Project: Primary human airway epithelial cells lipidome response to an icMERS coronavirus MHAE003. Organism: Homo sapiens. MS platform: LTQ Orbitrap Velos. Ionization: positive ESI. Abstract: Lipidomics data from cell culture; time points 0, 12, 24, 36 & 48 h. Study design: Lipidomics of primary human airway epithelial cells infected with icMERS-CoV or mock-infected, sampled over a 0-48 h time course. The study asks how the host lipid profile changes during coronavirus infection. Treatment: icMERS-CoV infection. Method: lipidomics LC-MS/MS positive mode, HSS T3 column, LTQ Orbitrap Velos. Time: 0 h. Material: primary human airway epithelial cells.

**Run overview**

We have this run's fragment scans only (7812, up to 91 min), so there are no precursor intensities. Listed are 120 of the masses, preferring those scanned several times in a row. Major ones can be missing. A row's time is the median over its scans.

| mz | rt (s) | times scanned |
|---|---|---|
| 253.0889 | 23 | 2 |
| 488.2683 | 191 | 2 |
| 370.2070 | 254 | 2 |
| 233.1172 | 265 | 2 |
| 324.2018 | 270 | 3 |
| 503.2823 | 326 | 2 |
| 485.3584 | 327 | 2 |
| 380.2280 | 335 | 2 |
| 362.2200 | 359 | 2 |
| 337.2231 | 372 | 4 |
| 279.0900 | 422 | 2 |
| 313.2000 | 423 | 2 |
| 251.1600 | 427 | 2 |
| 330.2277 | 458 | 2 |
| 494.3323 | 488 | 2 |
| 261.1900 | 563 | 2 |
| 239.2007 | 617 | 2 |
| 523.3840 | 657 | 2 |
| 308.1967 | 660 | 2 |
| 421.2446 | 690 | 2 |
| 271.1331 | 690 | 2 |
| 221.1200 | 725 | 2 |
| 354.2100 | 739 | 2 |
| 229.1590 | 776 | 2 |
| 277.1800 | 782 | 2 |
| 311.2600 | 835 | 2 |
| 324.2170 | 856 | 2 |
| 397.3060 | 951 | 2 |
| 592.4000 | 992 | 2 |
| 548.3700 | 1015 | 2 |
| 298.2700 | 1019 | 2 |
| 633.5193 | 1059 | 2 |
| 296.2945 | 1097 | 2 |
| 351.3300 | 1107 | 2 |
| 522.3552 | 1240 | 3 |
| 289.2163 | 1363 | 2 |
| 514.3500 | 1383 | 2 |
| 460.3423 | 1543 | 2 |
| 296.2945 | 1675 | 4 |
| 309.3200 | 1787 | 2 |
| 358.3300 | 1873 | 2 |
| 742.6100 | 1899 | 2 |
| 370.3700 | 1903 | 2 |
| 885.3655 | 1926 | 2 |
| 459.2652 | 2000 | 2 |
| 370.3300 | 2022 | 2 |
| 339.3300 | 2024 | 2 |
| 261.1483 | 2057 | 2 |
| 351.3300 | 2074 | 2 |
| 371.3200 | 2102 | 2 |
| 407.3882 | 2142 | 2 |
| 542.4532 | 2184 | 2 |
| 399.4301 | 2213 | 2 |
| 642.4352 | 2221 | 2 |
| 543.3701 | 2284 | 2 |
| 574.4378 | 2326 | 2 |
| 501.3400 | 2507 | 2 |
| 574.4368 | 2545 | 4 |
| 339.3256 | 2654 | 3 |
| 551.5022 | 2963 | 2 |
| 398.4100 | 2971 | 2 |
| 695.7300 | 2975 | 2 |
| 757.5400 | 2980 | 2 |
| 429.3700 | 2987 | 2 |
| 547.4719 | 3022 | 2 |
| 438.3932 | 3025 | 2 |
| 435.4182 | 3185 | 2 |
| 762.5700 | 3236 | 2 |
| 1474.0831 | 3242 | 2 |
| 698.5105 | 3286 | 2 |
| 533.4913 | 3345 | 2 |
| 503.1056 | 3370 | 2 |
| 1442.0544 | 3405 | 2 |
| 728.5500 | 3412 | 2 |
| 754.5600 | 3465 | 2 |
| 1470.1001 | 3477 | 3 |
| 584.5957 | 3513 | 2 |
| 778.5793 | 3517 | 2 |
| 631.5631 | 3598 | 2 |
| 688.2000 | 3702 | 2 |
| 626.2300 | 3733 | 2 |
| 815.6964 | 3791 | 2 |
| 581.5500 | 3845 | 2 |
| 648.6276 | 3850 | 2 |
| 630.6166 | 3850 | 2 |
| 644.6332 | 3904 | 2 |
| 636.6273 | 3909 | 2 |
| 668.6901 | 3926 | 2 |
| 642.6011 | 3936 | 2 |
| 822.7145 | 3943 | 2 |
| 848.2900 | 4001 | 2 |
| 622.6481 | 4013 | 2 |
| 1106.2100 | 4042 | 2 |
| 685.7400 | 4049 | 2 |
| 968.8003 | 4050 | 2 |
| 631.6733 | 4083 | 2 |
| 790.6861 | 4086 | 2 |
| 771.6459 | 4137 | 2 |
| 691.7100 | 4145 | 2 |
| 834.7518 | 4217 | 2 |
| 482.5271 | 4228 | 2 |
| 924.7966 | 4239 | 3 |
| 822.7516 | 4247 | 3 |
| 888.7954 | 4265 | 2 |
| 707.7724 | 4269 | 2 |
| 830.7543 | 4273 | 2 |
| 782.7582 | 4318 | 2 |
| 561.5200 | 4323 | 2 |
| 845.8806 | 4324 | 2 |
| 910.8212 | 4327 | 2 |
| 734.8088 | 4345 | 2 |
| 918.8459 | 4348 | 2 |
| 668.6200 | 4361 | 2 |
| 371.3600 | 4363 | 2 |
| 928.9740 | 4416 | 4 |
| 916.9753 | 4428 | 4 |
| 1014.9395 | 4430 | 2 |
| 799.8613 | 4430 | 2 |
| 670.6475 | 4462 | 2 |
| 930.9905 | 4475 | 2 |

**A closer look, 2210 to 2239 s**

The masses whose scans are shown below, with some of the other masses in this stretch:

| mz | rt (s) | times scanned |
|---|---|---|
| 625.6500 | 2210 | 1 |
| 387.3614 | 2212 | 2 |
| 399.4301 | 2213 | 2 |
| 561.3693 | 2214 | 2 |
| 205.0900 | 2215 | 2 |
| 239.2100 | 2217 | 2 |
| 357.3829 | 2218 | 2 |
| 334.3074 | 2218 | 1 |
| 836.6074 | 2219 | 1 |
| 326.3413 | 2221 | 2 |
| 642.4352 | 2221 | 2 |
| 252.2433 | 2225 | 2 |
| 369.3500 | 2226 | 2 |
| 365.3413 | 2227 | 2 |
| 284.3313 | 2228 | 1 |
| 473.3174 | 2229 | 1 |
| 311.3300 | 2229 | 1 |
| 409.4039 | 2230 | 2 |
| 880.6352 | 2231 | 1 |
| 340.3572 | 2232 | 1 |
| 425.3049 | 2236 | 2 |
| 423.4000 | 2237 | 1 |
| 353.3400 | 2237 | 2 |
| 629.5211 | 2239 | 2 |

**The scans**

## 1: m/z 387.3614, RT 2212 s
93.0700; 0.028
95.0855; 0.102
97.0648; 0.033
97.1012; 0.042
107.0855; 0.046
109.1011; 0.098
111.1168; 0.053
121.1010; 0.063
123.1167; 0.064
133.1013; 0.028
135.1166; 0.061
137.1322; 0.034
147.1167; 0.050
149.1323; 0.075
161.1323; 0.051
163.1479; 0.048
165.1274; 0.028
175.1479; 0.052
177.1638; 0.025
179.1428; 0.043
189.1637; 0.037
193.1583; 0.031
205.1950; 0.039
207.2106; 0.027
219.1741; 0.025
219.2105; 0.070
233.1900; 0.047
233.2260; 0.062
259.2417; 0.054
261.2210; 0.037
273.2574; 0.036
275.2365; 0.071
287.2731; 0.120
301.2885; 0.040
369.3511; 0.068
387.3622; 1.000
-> Ion formula C27H47O+; adduct and structure open. Class: Steroids and steroid derivatives.
Assigned peaks: 93.0700 = C7H9+; 95.0855 = C7H11+; 97.0648 = C6H9O+; 97.1012 = C7H13+; 107.0855 = C8H11+; 109.1011 = C8H13+; 111.1168 = C8H15+; 121.1010 = C9H13+; 123.1167 = C9H15+; 133.1013 = C10H13+; 135.1166 = C10H15+; 137.1322 = C10H17+; 147.1167 = C11H15+; 149.1323 = C11H17+; 161.1323 = C12H17+; 163.1479 = C12H19+; 165.1274 = C11H17O+; 175.1479 = C13H19+; 177.1638 = C13H21+; 179.1428 = C12H19O+; 189.1637 = C14H21+; 193.1583 = C13H21O+; 205.1950 = C15H25+; 207.2106 = C15H27+; 219.1741 = C15H23O+; 219.2105 = C16H27+; 233.1900 = C16H25O+; 233.2260 = C17H29+; 259.2417 = C19H31+; 261.2210 = C18H29O+; 273.2574 = C20H33+; 275.2365 = C19H31O+; 287.2731 = C21H35+; 301.2885 = C22H37+ (loss of C5H10O); 369.3511 = C27H45+ (loss of H2O); 387.3622 = C27H47O+ precursor

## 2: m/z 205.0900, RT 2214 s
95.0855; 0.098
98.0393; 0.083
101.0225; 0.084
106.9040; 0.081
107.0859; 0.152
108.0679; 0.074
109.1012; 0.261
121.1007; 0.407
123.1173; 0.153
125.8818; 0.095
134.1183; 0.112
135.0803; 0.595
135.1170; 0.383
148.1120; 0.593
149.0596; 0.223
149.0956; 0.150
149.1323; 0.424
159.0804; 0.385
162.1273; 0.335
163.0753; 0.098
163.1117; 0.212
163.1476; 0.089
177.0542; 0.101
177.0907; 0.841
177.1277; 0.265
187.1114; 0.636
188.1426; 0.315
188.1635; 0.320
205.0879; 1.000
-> Fragments with one fitting formula: 123.1173 C9H15+, 109.1012 C8H13+, 101.0225 C4H5O3+, 95.0855 C7H11+. Formula: undetermined. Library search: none.

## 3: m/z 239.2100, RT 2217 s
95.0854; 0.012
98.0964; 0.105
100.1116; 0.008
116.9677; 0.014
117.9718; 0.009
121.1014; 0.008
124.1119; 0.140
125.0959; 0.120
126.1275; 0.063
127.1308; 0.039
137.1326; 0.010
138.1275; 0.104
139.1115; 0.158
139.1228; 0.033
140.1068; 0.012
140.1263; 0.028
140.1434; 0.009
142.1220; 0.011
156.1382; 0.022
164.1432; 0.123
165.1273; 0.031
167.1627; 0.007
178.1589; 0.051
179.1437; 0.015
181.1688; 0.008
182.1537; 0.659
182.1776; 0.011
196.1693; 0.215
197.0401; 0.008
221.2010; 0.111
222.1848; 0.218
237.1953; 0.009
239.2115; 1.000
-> Ion formula C14H27N2O+; adduct and structure open.
Assigned peaks: 98.0964 = C6H12N+; 124.1119 = C8H14N+; 125.0959 = C8H13O+; 126.1275 = C8H16N+; 138.1275 = C9H16N+; 139.1115 = C9H15O+; 139.1228 = C8H15N2+; 164.1432 = C11H18N+ (loss of C3H9NO); 165.1273 = C11H17O+ (loss of C3H10N2); 178.1589 = C12H20N+ (loss of C2H7NO); 182.1537 = C11H20NO+ (loss of C3H7N); 196.1693 = C12H22NO+ (loss of C2H5N); 221.2010 = C14H25N2+ (loss of H2O); 222.1848 = C14H24NO+ (loss of NH3); 239.2115 = C14H27N2O+ precursor

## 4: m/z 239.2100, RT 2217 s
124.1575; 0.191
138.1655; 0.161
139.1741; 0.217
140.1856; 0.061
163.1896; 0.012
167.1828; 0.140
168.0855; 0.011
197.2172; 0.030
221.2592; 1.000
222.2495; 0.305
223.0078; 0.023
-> Ion formula C14H27N2O+; adduct and structure open. This scan alone may not settle the call. Much of the strong signal is not assigned to this ion.

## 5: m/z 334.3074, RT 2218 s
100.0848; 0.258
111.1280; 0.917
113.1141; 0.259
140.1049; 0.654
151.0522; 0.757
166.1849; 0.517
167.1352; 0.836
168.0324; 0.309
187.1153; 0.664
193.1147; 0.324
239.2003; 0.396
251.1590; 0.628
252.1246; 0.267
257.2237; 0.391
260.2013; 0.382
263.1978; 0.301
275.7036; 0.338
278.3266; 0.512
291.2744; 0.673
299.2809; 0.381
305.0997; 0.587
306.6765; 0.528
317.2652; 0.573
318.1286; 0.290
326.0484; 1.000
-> Tentative composition C22H40NO+. This scan alone may not settle the call.

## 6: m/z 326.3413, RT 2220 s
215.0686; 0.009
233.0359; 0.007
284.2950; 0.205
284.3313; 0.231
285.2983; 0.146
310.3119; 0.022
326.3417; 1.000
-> Ion formula C21H44NO+; adduct and structure open.
Assigned peaks: 284.2950 = C18H38NO+ (loss of C3H6); 284.3313 = C19H42N+ (loss of C2H2O); 310.3119 = C20H40NO+ (loss of CH4); 326.3417 = C21H44NO+ precursor
Structure candidates for C21H43NO [M+H]+, most likely first: N-propan-2-yloctadecanamide, CCCCCCCCCCCCCCCCCC(=O)NC(C)C 14%; 16-methyl-N-propan-2-ylheptadecanamide, CC(C)CCCCCCCCCCCCCCC(=O)NC(C)C 6%; something else 80%

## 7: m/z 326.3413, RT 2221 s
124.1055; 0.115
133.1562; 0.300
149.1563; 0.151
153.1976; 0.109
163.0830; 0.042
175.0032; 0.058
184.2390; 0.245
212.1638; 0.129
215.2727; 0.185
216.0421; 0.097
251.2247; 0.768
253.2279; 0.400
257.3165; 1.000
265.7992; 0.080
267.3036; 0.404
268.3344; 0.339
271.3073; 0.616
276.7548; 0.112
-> Ion formula C21H44NO+; adduct and structure open. This scan alone may not settle the call. Much of the strong signal is not assigned to this ion.

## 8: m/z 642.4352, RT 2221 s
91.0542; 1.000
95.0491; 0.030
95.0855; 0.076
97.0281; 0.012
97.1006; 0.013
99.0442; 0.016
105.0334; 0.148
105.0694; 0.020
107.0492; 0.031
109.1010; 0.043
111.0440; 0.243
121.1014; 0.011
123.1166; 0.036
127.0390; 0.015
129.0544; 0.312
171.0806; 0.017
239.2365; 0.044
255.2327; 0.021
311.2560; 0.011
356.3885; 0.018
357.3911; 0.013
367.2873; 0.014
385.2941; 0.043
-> Likely formula C38H56O7 ([M+NH4]+, ion C38H60NO7+).
Assigned peaks: 91.0542 = C7H7+; 95.0855 = C7H11+; 105.0334 = C7H5O+; 109.1010 = C8H13+; 111.0440 = C6H7O2+; 129.0544 = C6H9O3+; 239.2365 = C16H31O+; 385.2941 = C22H41O5+
Structure candidates for C38H56O7 [M+NH4]+, most likely first: CCCCCCCCCCCCCCCCCC(=O)OCC(O)C1OC(c2ccccc2)OC2COC(c3ccccc3)OC21 6%; CC(C)CCCCCCCCCCCCCCC(=O)OCC(O)C1OC(c2ccccc2)OC2COC(c3ccccc3)OC21 4%; something else 90%

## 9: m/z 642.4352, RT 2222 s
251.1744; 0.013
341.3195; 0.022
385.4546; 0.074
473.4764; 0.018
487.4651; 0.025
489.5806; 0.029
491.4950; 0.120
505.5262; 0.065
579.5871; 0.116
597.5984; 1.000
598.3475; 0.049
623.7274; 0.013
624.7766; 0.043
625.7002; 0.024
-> Ion formula C38H60NO7+; adduct and structure open. This scan alone may not settle the call. Much of the strong signal is not assigned to this ion.

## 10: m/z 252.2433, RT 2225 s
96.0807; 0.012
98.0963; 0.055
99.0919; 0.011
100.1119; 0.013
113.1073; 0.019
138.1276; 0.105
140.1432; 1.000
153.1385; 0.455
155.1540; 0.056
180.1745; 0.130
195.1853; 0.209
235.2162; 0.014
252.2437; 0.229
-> Likely formula C15H29N3 ([M+H]+, ion C15H30N3+).
Assigned peaks: 98.0963 = C6H12N+; 138.1276 = C9H16N+; 140.1432 = C9H18N+; 153.1385 = C9H17N2+ (loss of C6H13N); 155.1540 = C9H19N2+ (loss of C6H11N); 180.1745 = C12H22N+ (loss of C3H8N2); 195.1853 = C12H23N2+ (loss of C3H7N); 252.2437 = C15H30N3+ precursor

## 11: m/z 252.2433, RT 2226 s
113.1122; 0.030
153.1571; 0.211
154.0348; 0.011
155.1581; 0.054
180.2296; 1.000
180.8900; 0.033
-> Ion formula C15H30N3+; adduct and structure open. This scan alone may not settle the call. Much of the strong signal is not assigned to this ion.

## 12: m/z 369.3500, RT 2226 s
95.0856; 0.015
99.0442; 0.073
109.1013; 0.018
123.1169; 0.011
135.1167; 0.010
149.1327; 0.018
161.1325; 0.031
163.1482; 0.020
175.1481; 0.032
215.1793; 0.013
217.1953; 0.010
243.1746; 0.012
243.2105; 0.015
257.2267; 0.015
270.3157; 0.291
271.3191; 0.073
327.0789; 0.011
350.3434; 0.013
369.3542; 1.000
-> Fragments with one fitting formula: 163.1482 C12H19+, 161.1325 C12H17+, 149.1327 C11H17+, 109.1013 C8H13+, 95.0856 C7H11+. Formula: undetermined. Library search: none.

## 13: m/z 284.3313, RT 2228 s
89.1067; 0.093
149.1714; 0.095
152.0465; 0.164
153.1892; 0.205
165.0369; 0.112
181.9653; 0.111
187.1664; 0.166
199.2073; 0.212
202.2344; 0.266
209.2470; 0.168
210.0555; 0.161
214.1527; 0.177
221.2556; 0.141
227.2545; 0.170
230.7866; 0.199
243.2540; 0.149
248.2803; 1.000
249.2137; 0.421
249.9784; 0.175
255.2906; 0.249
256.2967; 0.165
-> Tentative composition C19H42N+. Much of the strong signal is not assigned to this ion.

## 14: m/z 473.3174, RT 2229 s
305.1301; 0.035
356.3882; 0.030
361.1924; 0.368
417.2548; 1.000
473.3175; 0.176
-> Likely formula C29H45O3P ([M+H]+, ion C29H46O3P+). Class: Benzene and substituted derivatives.
Assigned peaks: 361.1924 = C21H30O3P+; 417.2548 = C25H38O3P+ (loss of C4H8); 473.3175 = C29H46O3P+ precursor

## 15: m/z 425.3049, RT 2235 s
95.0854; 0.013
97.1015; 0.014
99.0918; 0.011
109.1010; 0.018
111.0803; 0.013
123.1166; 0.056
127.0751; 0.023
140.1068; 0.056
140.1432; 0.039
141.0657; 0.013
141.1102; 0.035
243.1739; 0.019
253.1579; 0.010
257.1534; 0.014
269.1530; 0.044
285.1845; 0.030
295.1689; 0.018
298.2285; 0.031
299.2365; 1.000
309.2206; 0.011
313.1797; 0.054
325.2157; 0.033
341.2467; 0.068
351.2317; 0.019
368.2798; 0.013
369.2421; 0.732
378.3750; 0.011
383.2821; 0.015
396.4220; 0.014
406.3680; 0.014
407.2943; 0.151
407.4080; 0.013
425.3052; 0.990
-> Ion formula C28H41O3+; adduct and structure open.
Assigned peaks: 123.1166 = C9H15+; 269.1530 = C18H21O2+; 299.2365 = C21H31O+; 313.1797 = C20H25O3+; 341.2467 = C23H33O2+ (loss of C5H8O); 369.2421 = C24H33O3+ (loss of C4H8); 407.2943 = C28H39O2+ (loss of H2O); 425.3052 = C28H41O3+ precursor

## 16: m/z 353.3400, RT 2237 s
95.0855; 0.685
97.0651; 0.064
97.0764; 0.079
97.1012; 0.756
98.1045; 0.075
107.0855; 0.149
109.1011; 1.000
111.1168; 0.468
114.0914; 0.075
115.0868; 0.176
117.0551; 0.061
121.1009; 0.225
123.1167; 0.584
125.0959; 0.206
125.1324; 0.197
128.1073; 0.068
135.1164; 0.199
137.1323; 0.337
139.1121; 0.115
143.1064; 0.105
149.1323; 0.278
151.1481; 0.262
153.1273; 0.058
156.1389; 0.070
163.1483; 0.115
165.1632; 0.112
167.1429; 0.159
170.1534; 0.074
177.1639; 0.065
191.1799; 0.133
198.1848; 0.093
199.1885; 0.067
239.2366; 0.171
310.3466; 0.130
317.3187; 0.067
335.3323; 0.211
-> Likely formula C23H44O2 ([M+H]+, ion C23H45O2+).
Assigned peaks: 95.0855 = C7H11+; 97.0651 = C6H9O+; 97.1012 = C7H13+; 107.0855 = C8H11+; 109.1011 = C8H13+; 111.1168 = C8H15+; 121.1009 = C9H13+; 123.1167 = C9H15+; 125.0959 = C8H13O+; 125.1324 = C9H17+; 135.1164 = C10H15+; 137.1323 = C10H17+; 139.1121 = C9H15O+; 143.1064 = C8H15O2+; 149.1323 = C11H17+; 151.1481 = C11H19+; 153.1273 = C10H17O+; 163.1483 = C12H19+; 165.1632 = C12H21+; 167.1429 = C11H19O+; 177.1639 = C13H21+; 191.1799 = C14H23+; 239.2366 = C16H31O+; 317.3187 = C23H41+ (loss of 2 H2O); 335.3323 = C23H43O+ (loss of H2O)

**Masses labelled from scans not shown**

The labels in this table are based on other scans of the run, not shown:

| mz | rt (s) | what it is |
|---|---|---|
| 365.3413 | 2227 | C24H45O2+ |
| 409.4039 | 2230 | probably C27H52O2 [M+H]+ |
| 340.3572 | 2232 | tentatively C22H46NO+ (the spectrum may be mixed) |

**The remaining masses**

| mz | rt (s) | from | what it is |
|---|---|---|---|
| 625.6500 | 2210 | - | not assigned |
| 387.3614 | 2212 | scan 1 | C27H47O+ |
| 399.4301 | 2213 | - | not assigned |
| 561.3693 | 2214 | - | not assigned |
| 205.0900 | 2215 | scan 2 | not assigned |
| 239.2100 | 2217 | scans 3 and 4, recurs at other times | C14H27N2O+ (perhaps background, or a peak's tail) |
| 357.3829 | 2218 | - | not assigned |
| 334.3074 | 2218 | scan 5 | tentatively C22H40NO+ |
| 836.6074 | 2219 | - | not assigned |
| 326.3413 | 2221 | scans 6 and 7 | C21H44NO+ |
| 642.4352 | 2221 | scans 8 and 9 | probably C38H56O7 [M+NH4]+ |
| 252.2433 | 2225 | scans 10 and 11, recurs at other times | probably C15H29N3 [M+H]+ (perhaps background, or a peak's tail) |
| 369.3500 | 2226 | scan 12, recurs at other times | not assigned (perhaps background, or a peak's tail) |
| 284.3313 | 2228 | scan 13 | tentatively C19H42N+ (the spectrum may be mixed) |
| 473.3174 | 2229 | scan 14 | probably C29H45O3P [M+H]+ |
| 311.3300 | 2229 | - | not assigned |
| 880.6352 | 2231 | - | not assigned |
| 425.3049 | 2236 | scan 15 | C28H41O3+ |
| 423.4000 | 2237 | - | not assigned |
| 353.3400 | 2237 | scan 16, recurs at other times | probably C23H44O2 [M+H]+ (perhaps background, or a peak's tail) |
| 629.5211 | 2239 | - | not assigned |